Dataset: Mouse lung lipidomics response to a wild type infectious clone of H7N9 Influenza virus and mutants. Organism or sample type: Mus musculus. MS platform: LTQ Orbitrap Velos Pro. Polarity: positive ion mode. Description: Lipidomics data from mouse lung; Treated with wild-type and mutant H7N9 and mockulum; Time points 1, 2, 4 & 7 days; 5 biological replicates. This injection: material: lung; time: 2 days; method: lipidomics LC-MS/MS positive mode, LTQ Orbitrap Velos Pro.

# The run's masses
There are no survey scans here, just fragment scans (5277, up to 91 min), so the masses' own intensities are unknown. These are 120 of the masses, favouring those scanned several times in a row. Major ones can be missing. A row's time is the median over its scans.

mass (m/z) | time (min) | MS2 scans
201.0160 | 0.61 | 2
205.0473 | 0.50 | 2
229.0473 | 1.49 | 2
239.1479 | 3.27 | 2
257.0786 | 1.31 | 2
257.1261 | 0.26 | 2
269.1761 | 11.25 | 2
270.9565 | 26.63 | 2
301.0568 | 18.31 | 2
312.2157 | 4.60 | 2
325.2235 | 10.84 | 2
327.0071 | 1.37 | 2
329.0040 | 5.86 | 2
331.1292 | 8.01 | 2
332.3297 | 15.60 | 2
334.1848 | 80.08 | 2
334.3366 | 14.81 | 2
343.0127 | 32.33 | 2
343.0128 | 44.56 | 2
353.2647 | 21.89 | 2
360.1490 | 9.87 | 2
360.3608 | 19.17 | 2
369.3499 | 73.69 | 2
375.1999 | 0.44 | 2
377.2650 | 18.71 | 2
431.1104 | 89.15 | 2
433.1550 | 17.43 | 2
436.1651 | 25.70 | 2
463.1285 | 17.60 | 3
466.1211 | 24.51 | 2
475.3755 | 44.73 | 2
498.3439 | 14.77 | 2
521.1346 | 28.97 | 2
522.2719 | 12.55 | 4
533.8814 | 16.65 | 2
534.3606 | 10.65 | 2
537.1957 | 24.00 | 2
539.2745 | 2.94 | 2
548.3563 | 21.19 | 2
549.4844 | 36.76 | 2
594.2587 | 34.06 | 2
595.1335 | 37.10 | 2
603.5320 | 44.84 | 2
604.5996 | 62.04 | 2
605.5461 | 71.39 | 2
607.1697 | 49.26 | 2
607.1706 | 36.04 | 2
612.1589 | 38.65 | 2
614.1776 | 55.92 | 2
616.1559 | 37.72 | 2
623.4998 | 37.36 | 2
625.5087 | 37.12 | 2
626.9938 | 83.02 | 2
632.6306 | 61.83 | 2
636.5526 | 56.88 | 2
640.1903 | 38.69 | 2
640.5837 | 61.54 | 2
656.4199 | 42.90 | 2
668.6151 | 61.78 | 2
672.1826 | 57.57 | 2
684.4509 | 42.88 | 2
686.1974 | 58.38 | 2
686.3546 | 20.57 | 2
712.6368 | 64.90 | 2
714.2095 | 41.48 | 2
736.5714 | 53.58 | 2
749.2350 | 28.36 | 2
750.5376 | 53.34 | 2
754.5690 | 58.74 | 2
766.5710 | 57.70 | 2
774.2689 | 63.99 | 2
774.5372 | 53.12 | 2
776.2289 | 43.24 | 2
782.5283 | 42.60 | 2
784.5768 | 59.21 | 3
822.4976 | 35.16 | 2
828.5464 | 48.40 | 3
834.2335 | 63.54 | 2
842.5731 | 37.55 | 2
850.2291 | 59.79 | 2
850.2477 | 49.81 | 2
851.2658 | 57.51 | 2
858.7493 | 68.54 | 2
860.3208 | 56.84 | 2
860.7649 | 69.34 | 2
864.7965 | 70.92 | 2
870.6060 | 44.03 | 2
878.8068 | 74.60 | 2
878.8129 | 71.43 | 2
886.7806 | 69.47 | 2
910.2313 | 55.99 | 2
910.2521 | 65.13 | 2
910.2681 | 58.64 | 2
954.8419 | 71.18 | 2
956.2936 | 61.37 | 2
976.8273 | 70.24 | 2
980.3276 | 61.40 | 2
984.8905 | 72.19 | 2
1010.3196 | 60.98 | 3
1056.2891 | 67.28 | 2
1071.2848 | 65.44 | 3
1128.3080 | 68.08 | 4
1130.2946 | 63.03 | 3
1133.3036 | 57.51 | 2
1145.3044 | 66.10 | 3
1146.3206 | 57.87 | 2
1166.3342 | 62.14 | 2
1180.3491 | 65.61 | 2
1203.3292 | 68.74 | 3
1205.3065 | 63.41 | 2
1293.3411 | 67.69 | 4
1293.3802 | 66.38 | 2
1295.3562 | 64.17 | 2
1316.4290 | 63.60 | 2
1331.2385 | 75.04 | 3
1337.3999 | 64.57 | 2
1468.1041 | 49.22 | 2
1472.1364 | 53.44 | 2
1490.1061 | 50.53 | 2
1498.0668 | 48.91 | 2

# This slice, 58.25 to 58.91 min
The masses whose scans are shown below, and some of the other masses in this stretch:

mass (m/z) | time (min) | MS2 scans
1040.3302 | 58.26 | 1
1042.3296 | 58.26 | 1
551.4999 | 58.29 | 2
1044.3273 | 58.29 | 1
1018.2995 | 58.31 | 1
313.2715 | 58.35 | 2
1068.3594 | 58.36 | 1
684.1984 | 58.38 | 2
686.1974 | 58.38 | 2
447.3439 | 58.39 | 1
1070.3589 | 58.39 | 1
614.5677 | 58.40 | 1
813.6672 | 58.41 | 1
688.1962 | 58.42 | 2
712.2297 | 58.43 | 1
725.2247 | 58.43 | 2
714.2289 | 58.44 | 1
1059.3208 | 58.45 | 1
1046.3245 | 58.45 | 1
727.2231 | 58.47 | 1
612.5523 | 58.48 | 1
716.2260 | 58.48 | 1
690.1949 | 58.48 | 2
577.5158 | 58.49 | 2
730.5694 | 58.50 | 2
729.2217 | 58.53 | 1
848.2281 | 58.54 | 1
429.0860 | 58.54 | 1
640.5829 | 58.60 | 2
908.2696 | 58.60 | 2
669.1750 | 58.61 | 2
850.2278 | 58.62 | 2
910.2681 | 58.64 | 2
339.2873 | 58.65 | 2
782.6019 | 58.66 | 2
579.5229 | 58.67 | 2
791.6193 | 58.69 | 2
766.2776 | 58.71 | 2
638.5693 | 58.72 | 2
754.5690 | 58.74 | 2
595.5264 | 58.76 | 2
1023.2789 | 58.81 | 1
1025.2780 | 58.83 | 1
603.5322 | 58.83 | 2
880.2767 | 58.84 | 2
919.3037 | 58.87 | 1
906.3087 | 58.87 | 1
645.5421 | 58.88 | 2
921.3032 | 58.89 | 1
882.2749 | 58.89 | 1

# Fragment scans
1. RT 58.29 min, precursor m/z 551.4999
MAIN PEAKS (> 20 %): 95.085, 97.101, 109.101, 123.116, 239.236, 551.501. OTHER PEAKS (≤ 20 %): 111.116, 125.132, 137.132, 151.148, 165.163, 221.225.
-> The ion is C35H67O4+. Likely class: Glycerolipids.
Fragment ions: 95.085 = C7H11+ | 97.101 = C7H13+ | 109.101 = C8H13+ | 111.116 = C8H15+ | 123.116 = C9H15+ | 125.132 = C9H17+ | 137.132 = C10H17+ | 151.148 = C11H19+ | 165.163 = C12H21+ | 221.225 = C16H29+ | 239.236 = C16H31O+ | 551.501 = precursor

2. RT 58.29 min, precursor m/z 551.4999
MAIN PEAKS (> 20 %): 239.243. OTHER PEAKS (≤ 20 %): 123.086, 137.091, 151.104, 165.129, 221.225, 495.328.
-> The ion is C35H67O4+. This scan alone may not settle the call.

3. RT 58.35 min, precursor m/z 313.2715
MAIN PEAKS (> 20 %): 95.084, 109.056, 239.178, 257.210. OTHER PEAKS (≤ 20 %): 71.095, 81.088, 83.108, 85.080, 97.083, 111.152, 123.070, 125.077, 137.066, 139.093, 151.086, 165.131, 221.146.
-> Tentative composition C19H37O3+. Some main peaks are unassigned, so the spectrum may be mixed.

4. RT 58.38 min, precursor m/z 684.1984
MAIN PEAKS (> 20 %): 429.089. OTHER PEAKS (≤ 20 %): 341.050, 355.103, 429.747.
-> Likely siloxane background ion.

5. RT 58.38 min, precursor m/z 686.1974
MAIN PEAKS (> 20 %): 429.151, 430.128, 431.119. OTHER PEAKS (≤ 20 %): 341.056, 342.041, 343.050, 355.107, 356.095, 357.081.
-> Likely siloxane background ion. This scan alone may not settle the call.

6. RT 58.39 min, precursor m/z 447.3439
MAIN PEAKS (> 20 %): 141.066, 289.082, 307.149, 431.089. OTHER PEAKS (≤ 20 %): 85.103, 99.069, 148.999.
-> Tentative composition C28H47O4+. This scan alone may not settle the call. Some main peaks are unassigned, so the spectrum may be mixed.

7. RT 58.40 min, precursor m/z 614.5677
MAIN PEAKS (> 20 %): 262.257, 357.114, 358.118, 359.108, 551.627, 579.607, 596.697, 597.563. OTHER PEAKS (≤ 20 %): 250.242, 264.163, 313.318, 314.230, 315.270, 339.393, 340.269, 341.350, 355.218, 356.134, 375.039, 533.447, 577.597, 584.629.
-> Tentative composition C37H76NO5+. This scan alone may not settle the call. Some main peaks are unassigned, so the spectrum may be mixed.

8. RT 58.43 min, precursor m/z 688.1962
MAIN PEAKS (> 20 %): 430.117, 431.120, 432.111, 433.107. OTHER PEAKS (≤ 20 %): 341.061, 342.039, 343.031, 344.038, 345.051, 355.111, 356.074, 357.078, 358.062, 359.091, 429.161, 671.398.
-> Candidate ion formulas, none certain: C29H39NO16P+ 0.12.

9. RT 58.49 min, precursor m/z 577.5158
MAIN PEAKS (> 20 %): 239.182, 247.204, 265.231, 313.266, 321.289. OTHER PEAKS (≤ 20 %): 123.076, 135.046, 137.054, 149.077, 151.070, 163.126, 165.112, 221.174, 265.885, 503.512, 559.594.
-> The ion is C37H69O4+. This scan alone may not settle the call. Some main peaks are unassigned, so the spectrum may be mixed.

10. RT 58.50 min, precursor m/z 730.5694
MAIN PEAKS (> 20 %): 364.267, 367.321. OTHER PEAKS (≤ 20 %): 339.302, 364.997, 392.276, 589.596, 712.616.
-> Tentative composition C41H81NO7P+.

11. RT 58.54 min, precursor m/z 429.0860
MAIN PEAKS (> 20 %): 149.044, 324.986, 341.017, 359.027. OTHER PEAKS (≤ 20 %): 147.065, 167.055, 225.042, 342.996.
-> Likely siloxane background ion.

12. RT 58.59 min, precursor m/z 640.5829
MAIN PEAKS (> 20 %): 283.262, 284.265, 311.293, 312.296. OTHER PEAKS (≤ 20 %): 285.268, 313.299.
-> Tentative composition C39H78NO5+.

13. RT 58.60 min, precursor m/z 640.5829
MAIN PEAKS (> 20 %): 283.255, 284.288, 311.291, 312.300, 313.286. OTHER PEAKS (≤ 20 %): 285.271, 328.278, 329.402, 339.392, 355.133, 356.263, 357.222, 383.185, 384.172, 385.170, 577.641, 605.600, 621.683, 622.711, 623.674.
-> Tentative composition C39H78NO5+. Some main peaks are unassigned, so the spectrum may be mixed.

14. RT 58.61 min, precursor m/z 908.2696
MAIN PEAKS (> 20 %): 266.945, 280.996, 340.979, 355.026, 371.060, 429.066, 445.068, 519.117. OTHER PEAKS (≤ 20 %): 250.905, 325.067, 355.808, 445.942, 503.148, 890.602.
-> Likely siloxane background ion. This scan alone may not settle the call.

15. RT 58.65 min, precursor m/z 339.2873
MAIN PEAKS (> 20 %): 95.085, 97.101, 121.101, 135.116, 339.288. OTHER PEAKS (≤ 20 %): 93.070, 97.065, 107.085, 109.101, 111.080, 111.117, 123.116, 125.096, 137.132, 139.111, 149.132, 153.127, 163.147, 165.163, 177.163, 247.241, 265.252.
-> Likely formula C21H40O4 ([M+H-H2O]+, ion C21H39O3+).
Fragment ions: 93.070 = C7H9+ | 95.085 = C7H11+ | 97.065 = C6H9O+ | 97.101 = C7H13+ | 107.085 = C8H11+ | 109.101 = C8H13+ | 111.080 = C7H11O+ | 111.117 = C8H15+ | 121.101 = C9H13+ | 123.116 = C9H15+ | 125.096 = C8H13O+ | 135.116 = C10H15+ | 137.132 = C10H17+ | 139.111 = C9H15O+ | 149.132 = C11H17+ | 153.127 = C10H17O+ | 163.147 = C12H19+ | 165.163 = C12H21+ | 177.163 = C13H21+ | 247.241 = C18H31+ | 265.252 = C18H33O+ | 339.288 = precursor

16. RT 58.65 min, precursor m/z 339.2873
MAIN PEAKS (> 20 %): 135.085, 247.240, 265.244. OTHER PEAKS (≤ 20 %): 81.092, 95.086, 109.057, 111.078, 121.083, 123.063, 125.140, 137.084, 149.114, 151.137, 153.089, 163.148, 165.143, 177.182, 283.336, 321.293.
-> Tentative composition C21H39O3+. Some main peaks are unassigned, so the spectrum may be mixed.

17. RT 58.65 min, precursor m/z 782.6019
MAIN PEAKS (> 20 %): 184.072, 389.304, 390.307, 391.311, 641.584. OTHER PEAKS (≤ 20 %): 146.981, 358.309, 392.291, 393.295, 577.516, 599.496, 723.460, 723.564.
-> Tentative composition C45H85NO7P+. This scan alone may not settle the call.
Fragment ions: 184.072 = C5H15NO4P+ | 358.309 = C24H40NO+ | 389.304 = C25H41O3+ | 392.291 = C20H43NO4P+ | 577.516 = C37H69O4+ | 641.584 = C43H77O3+ | 723.564 = C43H80O6P+

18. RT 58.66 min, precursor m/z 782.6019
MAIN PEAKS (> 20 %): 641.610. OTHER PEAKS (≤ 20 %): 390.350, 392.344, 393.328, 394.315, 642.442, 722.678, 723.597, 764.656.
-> Tentative composition C45H85NO7P+.

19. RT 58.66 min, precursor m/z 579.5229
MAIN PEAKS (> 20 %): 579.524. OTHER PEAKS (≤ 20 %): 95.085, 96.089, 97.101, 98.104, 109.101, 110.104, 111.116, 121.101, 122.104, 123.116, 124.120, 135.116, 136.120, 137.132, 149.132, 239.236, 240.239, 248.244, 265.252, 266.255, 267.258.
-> Low-mass fragments fit 149.132 C11H17+, 137.132 C10H17+, 135.116 C10H15+, 123.116 C9H15+, 121.101 C9H13+, 111.116 C8H15+, 109.101 C8H13+, 97.101 C7H13+, 95.085 C7H11+.

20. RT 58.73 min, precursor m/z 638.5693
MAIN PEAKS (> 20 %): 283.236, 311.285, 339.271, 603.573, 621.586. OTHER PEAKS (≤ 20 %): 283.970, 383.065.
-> The ion is C39H76NO5+. This scan alone may not settle the call. Some main peaks are unassigned, so the spectrum may be mixed.

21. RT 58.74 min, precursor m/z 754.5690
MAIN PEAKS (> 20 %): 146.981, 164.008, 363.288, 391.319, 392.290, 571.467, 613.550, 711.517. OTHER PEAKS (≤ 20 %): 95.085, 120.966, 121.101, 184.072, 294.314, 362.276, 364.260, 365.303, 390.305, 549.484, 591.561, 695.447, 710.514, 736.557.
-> Tentative composition C43H81NO7P+. Likely class: Glycerophospholipids.
Fragment ions: 95.085 = C7H11+ | 121.101 = C9H13+ | 184.072 = C5H15NO4P+ | 294.314 = C20H40N+ | 363.288 = C23H39O3+ | 364.260 = C18H39NO4P+ | 365.303 = C23H41O3+ | 391.319 = C25H43O3+ | 392.290 = C20H43NO4P+ | 549.484 = C35H65O4+ | 571.467 = C37H63O4+ | 613.550 = C41H73O3+ | 711.517 = C40H74NO7P+•

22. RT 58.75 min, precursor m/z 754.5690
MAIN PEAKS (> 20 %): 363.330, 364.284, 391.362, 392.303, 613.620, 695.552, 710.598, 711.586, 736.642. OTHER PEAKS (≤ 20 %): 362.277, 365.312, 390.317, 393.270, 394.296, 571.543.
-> Tentative composition C43H81NO7P+. This scan alone may not settle the call.

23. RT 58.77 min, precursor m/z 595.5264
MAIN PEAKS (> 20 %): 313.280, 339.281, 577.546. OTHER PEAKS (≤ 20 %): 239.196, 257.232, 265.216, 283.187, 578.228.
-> Tentative composition C37H71O5+. Some main peaks are unassigned, so the spectrum may be mixed.

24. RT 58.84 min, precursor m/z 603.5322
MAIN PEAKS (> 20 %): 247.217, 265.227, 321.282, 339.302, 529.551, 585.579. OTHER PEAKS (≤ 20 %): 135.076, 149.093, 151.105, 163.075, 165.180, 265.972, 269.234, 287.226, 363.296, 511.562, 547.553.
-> Tentative composition C39H71O4+. Some main peaks are unassigned, so the spectrum may be mixed.

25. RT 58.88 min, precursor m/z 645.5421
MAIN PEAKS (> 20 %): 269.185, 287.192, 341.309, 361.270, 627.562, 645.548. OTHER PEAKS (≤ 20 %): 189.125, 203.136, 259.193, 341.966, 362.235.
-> Tentative composition C41H73O5+. This scan alone may not settle the call. Some main peaks are unassigned, so the spectrum may be mixed.

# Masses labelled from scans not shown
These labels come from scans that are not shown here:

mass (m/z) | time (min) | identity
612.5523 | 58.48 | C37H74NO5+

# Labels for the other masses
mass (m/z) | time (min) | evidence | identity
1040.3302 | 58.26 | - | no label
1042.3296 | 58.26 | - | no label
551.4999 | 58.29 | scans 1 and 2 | C35H67O4+
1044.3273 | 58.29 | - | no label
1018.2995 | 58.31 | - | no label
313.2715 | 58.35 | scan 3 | tentatively C19H37O3+ (the spectrum may be mixed)
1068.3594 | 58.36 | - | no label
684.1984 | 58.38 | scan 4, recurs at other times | probably a siloxane background ion (perhaps background, or a peak's tail)
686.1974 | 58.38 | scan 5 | probably a siloxane background ion
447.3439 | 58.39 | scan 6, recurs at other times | tentatively C28H47O4+ (the spectrum may be mixed) (perhaps background, or a peak's tail)
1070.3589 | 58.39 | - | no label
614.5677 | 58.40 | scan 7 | tentatively C37H76NO5+ (the spectrum may be mixed)
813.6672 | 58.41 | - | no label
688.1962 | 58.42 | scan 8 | no label
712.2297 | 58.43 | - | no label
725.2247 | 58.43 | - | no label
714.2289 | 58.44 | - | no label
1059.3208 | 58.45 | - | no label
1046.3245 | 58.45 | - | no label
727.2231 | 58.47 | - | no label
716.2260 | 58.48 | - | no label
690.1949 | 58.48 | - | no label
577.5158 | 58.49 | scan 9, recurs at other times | probably C37H69O4+ (the spectrum may be mixed) (perhaps background, or a peak's tail)
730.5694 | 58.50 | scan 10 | tentatively C41H81NO7P+
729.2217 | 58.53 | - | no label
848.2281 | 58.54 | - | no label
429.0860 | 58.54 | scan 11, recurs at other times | probably a siloxane background ion (perhaps background, or a peak's tail)
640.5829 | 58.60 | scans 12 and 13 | tentatively C39H78NO5+
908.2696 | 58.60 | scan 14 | probably a siloxane background ion
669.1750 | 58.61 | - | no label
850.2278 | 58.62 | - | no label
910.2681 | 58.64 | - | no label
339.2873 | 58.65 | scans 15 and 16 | probably C21H40O4 [M+H-H2O]+
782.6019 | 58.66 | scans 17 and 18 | tentatively C45H85NO7P+
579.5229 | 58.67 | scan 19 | no label
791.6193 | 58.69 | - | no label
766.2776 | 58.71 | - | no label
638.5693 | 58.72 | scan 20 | probably C39H76NO5+ (the spectrum may be mixed)
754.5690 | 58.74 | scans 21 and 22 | tentatively C43H81NO7P+
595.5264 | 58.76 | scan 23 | tentatively C37H71O5+ (the spectrum may be mixed)
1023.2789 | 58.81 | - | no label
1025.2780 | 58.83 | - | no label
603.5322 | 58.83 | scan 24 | tentatively C39H71O4+ (the spectrum may be mixed)
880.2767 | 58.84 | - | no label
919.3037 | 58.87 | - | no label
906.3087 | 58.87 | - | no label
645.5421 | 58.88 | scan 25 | tentatively C41H73O5+ (the spectrum may be mixed)
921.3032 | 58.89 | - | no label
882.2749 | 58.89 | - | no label